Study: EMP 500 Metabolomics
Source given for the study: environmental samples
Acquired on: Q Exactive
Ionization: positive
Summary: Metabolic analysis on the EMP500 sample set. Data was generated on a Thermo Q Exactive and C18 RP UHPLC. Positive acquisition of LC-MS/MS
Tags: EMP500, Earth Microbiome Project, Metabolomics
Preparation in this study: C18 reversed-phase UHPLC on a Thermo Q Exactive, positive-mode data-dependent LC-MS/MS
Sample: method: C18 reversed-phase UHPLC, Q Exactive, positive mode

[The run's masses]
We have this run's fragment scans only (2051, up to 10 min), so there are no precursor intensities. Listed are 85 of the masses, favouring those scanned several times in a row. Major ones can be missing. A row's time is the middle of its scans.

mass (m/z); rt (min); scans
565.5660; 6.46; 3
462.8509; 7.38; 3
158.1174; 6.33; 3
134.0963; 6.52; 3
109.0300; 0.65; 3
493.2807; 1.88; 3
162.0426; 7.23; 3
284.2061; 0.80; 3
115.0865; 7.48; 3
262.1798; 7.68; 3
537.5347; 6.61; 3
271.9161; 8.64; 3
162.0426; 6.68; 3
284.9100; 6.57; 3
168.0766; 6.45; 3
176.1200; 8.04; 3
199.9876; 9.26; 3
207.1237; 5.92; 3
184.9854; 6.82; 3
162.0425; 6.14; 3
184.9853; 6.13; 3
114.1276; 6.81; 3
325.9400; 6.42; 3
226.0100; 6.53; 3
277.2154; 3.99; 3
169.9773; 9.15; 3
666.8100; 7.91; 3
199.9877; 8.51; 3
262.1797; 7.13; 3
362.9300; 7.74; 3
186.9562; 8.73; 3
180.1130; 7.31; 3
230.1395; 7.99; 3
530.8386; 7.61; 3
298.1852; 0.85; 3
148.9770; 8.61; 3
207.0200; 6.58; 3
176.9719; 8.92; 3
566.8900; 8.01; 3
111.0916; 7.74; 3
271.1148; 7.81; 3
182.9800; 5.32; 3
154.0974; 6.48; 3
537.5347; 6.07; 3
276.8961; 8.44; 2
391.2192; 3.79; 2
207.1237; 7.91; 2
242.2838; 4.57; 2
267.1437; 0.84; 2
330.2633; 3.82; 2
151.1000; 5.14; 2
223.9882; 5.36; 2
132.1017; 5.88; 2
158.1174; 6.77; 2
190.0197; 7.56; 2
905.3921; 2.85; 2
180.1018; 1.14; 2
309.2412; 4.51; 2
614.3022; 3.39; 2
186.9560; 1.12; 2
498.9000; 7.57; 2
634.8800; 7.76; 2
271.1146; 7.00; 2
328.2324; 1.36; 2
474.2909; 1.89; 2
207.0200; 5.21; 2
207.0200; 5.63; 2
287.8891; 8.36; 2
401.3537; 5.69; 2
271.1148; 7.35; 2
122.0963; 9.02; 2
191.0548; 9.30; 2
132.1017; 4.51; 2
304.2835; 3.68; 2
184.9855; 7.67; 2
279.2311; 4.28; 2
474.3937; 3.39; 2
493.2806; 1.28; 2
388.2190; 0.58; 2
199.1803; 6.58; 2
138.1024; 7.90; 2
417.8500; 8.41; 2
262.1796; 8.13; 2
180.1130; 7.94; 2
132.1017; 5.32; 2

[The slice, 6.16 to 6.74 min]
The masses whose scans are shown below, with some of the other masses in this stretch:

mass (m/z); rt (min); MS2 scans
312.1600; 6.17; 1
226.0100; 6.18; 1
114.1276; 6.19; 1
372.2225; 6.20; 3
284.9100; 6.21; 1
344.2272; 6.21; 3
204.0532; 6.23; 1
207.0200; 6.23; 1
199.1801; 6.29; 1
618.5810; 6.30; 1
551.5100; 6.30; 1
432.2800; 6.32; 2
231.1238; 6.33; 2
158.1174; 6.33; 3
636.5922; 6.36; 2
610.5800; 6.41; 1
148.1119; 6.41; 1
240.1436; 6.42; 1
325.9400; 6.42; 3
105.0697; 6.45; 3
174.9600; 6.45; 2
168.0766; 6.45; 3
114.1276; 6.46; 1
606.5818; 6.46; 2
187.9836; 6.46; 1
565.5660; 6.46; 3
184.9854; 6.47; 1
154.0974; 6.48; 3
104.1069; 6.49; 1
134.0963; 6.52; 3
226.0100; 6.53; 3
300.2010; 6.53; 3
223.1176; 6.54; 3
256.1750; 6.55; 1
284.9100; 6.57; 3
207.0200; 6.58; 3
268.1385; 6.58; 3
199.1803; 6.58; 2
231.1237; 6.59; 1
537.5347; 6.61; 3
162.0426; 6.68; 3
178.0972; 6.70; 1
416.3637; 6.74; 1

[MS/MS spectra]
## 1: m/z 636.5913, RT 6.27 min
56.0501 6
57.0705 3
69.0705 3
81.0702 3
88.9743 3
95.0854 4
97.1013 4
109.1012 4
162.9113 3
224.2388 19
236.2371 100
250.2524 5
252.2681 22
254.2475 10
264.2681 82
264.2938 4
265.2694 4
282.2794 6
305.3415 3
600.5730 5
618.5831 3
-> A weak lead: Cer 40:2;O3, C40H77NO4, [M+H]+.
Annotated peaks: 56.0501 C3H6N+ | 95.0854 C7H11+ | 236.2371 C16H30N+ | 250.2524 C17H32N+ | 252.2681 C17H34N+ | 254.2475 C16H32NO+ | 264.2681 C18H34N+ | 282.2794 C18H36NO+ | 600.5730 C40H74NO2+ loss of 2 H2O

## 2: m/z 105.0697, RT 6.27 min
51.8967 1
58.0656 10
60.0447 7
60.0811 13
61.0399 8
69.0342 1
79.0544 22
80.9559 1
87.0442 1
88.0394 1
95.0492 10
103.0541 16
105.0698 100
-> The ion is C8H9+. May be an in-source fragment.

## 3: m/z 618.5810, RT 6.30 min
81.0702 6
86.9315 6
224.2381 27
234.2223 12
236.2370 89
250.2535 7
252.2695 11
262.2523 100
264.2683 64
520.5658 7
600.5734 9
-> A weak lead: Cer 40:3;O2, C40H75NO3, [M+H]+.
Annotated peaks: 81.0702 C6H9+ | 224.2381 C15H30N+ | 234.2223 C16H28N+ | 236.2370 C16H30N+ | 250.2535 C17H32N+ | 252.2695 C17H34N+ | 262.2523 C18H32N+ | 264.2683 C18H34N+ | 600.5734 C40H74NO2+ loss of H2O

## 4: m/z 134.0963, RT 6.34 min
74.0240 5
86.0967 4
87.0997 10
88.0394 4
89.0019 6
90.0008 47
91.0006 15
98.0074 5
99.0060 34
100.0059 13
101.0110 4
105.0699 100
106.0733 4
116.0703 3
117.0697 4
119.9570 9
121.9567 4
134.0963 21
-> The ion is C9H12N+.

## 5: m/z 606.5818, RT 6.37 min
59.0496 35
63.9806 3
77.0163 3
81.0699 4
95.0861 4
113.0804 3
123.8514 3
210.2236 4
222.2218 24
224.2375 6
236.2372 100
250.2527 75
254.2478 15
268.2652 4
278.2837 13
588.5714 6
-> A weak lead: Cer 39:2;O2, C39H75NO3, [M+H]+.
Annotated peaks: 59.0496 C3H7O+ | 81.0699 C6H9+ | 95.0861 C7H11+ | 222.2218 C15H28N+ | 224.2375 C15H30N+ | 236.2372 C16H30N+ | 250.2527 C17H32N+ | 254.2478 C16H32NO+ | 278.2837 C19H36N+ | 588.5714 C39H74NO2+ loss of H2O

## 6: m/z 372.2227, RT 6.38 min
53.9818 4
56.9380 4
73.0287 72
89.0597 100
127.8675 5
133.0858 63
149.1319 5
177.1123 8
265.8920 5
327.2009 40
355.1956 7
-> Likely formula C15H30O9 ([M+NH4]+, ion C15H34NO9+). Likely class: Carboxylic acids and derivatives.
Annotated peaks: 73.0287 C3H5O2+ | 89.0597 C4H9O2+ | 133.0858 C6H13O3+ | 149.1319 C11H17+ | 177.1123 C8H17O4+ | 327.2009 C14H31O8+ loss of CH3NO | 355.1956 C15H31O9+ loss of NH3
Chance of each structure for C15H30O9 [M+NH4]+: O=COCCOCCOCCOCCOCCOCCOCCO (in silico) 0.22 | O=C(O)CCOCCOCCOCCOCCOCCOCCO 0.05 | none of these 0.73

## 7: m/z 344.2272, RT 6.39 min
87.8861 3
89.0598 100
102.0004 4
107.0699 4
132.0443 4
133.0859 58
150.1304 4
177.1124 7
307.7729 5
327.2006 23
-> [M+NH4]+ of C14H30O8: heptaethylene glycol, OCCOCCOCCOCCOCCOCCOCCO. Likely class: Organooxygen compounds.
Annotated peaks: 89.0598 C4H9O2+ from *CCOCCO | 107.0699 C4H11O3+ from *OCCOCCO | 133.0859 C6H13O3+ from *CCOCCOCCO | 177.1124 C8H17O4+ from *CCOCCOCCOCCO | 327.2006 C14H31O8+ loss of NH3
Chance of each structure for C14H30O8 [M+NH4]+: heptaethylene glycol, OCCOCCOCCOCCOCCOCCOCCO 0.95 | none of these 0.05

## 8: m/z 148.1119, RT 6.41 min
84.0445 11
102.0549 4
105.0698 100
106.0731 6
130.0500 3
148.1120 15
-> The ion is C10H14N+.
Annotated peaks: 105.0698 C8H9+ loss of C2H5N | 148.1120 precursor

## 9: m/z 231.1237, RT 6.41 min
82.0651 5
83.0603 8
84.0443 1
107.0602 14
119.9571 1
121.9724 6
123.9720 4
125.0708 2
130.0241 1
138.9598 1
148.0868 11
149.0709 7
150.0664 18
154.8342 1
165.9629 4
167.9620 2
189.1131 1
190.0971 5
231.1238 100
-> Likely formula C12H14N4O ([M+H]+, ion C12H15N4O+).
Annotated peaks: 82.0651 C5H8N+ | 83.0603 C4H7N2+ | 84.0443 C4H6NO+ | 107.0602 C6H7N2+ | 125.0708 C6H9N2O+ | 148.0868 C8H10N3+ loss of C4H5NO | 149.0709 C8H9N2O+ loss of C4H6N2 | 150.0664 C7H8N3O+ loss of C5H7N | 189.1131 C10H13N4+ loss of C2H2O | 190.0971 C10H12N3O+ loss of C2H3N | 231.1238 precursor
Chance of each structure for C12H14N4O [M+H]+: Cc1cc(-n2c(C)nc(C)cc2=O)nc(C)n1 (in silico) 0.06 | Cc1cc(N2N=C(C3CC3)CC2=O)nc(C)n1 0.04 | none of these 0.90

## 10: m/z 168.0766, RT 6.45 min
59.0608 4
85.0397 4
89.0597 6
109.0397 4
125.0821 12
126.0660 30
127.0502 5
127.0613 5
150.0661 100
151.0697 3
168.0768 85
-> Likely formula C7H9N3O2 ([M+H]+, ion C7H10N3O2+).
Annotated peaks: 59.0608 C2H7N2+ | 109.0397 C5H5N2O+ loss of C2H5NO | 126.0660 C5H8N3O+ loss of C2H2O | 127.0502 C5H7N2O2+ loss of C2H3N | 150.0661 C7H8N3O+ loss of H2O | 168.0768 precursor
Chance of each structure for C7H9N3O2 [M+H]+: N-(6-methoxypyrimidin-4-yl)acetamide, COc1cc(NC(C)=O)ncn1 0.06 | CC(=O)c1c(N)nc(C)[nH]c1=O (in silico) 0.04 | N-(2-methyl-6-oxo-1H-pyrimidin-4-yl)acetamide, CC(=O)Nc1cc(=O)[nH]c(C)n1 (in silico) 0.03 | none of these 0.87

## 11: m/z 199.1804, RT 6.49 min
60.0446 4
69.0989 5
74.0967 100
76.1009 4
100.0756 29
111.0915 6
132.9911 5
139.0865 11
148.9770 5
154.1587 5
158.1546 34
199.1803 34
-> The ion is C11H23N2O+.
Annotated peaks: 74.0967 C4H12N+ | 100.0756 C5H10NO+ loss of C6H13N | 111.0915 C6H11N2+ loss of C5H12O | 154.1587 C10H20N+ loss of CH3NO | 158.1546 C9H20NO+ loss of C2H3N | 199.1803 precursor

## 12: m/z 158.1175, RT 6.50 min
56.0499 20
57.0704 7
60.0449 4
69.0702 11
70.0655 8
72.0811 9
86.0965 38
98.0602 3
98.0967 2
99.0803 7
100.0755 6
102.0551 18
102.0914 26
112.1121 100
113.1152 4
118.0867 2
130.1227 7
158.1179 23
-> Likely formula C8H15NO2 ([M+H]+, ion C8H16NO2+).
Annotated peaks: 56.0499 C3H6N+ | 57.0704 C4H9+ | 69.0702 C5H9+ loss of C3H7NO2 | 70.0655 C4H8N+ loss of C4H8O2 | 72.0811 C4H10N+ loss of C4H6O2 | 86.0965 C5H12N+ loss of C3H4O2 | 99.0803 C6H11O+ loss of C2H5NO | 100.0755 C5H10NO+ loss of C3H6O | 102.0551 C4H8NO2+ loss of C4H8 | 102.0914 C5H12NO+ loss of C3H4O | 112.1121 C7H14N+ loss of CH2O2 | 130.1227 C7H16NO+ loss of CO | 158.1179 precursor
Chance of each structure for C8H15NO2 [M+H]+: 2-(ethenylamino)-4-methylpentanoic acid, C=CNC(CC(C)C)C(=O)O 0.13 | 2-methyl-4-(2-methylpropyl)-1,3-oxazolidin-5-one, CC(C)CC1NC(C)OC1=O 0.04 | none of these 0.83

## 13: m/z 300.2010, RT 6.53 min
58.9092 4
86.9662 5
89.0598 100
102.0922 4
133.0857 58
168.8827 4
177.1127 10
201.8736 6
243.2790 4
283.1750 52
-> [M+NH4]+ of C12H26O7: Hexaethylene glycol, OCCOCCOCCOCCOCCOCCO. Likely class: Organooxygen compounds.
Annotated peaks: 89.0598 C4H9O2+ from *CCOCCO | 133.0857 C6H13O3+ from *CCOCCOCCO | 283.1750 C12H27O7+ loss of NH3
Chance of each structure for C12H26O7 [M+NH4]+: Hexaethylene glycol, OCCOCCOCCOCCOCCOCCO 0.93 | none of these 0.07

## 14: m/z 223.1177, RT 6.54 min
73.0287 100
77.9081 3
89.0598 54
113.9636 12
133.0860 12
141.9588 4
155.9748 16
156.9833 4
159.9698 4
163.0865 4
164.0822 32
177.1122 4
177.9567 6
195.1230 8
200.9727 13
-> Likely formula C9H18O6 ([M+H]+, ion C9H19O6+). Likely class: Carboxylic acids and derivatives.
Annotated peaks: 73.0287 C3H5O2+ | 89.0598 C4H9O2+ | 133.0860 C6H13O3+ loss of C3H6O3 | 195.1230 C8H19O5+ loss of CO
Chance of each structure for C9H18O6 [M+H]+: 2-[2-[2-(2-hydroxyethoxy)ethoxy]ethoxy]ethyl formate, O=COCCOCCOCCOCCO 0.62 | none of these 0.38

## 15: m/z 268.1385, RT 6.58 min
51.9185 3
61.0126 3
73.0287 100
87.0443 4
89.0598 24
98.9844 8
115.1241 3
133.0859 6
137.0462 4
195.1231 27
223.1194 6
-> Likely formula C10H18O7 ([M+NH4]+, ion C10H22NO7+). Likely class: Carboxylic acids and derivatives.
Annotated peaks: 73.0287 C3H5O2+ | 87.0443 C4H7O2+ | 89.0598 C4H9O2+ | 133.0859 C6H13O3+ | 195.1231 C8H19O5+ loss of C2H3NO2
Chance of each structure for C10H18O7 [M+NH4]+: 2-[2-[2-(2-formyloxyethoxy)ethoxy]ethoxy]ethyl formate, O=COCCOCCOCCOCCOC=O 0.44 | O=CC(=O)OCCOCCOCCOCCO (in silico) 0.06 | none of these 0.50

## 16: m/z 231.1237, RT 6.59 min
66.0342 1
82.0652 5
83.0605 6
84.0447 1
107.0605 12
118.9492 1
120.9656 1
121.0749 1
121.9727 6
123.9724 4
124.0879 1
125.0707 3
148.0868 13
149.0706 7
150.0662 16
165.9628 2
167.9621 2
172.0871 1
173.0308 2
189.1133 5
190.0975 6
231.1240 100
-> The ion is C12H15N4O+.
Annotated peaks: 66.0342 C4H4N+ | 82.0652 C5H8N+ | 83.0605 C4H7N2+ | 84.0447 C4H6NO+ | 107.0605 C6H7N2+ | 125.0707 C6H9N2O+ | 148.0868 C8H10N3+ loss of C4H5NO | 149.0706 C8H9N2O+ loss of C4H6N2 | 150.0662 C7H8N3O+ loss of C5H7N | 172.0871 C10H10N3+ loss of C2H5NO | 189.1133 C10H13N4+ loss of C2H2O | 190.0975 C10H12N3O+ loss of C2H3N | 231.1240 precursor

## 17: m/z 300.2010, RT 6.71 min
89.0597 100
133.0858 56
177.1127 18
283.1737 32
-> [M+NH4]+ of C12H26O7: Hexaethylene glycol, OCCOCCOCCOCCOCCOCCO. Likely class: Organooxygen compounds.
Annotated peaks: 89.0597 C4H9O2+ from *CCOCCO | 133.0858 C6H13O3+ from *CCOCCOCCO | 283.1737 C12H27O7+ loss of NH3
Chance of each structure for C12H26O7 [M+NH4]+: Hexaethylene glycol, OCCOCCOCCOCCOCCOCCO 0.94 | none of these 0.06

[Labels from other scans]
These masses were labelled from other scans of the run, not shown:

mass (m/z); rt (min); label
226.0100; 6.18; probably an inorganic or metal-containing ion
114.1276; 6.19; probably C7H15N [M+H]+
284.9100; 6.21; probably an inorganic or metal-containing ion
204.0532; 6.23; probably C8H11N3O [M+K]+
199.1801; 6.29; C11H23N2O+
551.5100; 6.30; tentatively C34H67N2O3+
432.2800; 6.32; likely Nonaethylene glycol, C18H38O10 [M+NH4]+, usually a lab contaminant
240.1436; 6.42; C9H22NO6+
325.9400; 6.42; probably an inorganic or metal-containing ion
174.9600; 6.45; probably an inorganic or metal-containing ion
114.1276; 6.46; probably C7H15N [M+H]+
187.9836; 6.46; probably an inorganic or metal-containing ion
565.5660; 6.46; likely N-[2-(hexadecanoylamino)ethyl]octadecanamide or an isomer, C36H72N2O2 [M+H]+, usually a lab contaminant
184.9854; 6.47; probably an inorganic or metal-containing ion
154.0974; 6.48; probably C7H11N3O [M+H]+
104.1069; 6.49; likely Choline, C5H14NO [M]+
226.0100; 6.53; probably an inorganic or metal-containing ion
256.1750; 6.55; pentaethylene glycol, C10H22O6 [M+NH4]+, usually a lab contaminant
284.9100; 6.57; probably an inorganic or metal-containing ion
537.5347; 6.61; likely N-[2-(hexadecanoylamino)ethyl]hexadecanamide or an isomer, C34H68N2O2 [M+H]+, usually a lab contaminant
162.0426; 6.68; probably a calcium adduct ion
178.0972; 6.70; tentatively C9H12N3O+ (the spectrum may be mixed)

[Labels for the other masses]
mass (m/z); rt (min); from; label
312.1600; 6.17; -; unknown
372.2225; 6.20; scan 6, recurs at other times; probably C15H30O9 [M+NH4]+ (perhaps background, or a peak's tail)
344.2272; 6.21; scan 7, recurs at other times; heptaethylene glycol, C14H30O8 [M+NH4]+, usually a lab contaminant (perhaps background, or a peak's tail)
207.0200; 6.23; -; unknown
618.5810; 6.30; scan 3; tentatively Cer 40:3;O2, C40H75NO3 [M+H]+
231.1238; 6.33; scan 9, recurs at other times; probably C12H14N4O [M+H]+ (perhaps background, or a peak's tail)
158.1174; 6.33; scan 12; probably C8H15NO2 [M+H]+
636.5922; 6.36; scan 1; tentatively Cer 40:2;O3, C40H77NO4 [M+H]+
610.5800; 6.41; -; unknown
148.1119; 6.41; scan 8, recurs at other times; C10H14N+ (perhaps background, or a peak's tail)
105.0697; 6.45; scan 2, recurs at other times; probably C8H9+ (perhaps background, or a peak's tail)
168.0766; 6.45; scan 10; probably C7H9N3O2 [M+H]+
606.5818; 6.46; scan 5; tentatively Cer 39:2;O2, C39H75NO3 [M+H]+
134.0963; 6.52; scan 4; probably C9H12N+
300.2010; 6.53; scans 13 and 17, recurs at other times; Hexaethylene glycol, C12H26O7 [M+NH4]+, usually a lab contaminant (perhaps background, or a peak's tail)
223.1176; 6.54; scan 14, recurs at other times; probably C9H18O6 [M+H]+ (perhaps background, or a peak's tail)
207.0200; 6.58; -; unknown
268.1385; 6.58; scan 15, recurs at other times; probably C10H18O7 [M+NH4]+ (perhaps background, or a peak's tail)
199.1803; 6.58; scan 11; C11H23N2O+
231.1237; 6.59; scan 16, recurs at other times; C12H15N4O+ (perhaps background, or a peak's tail)
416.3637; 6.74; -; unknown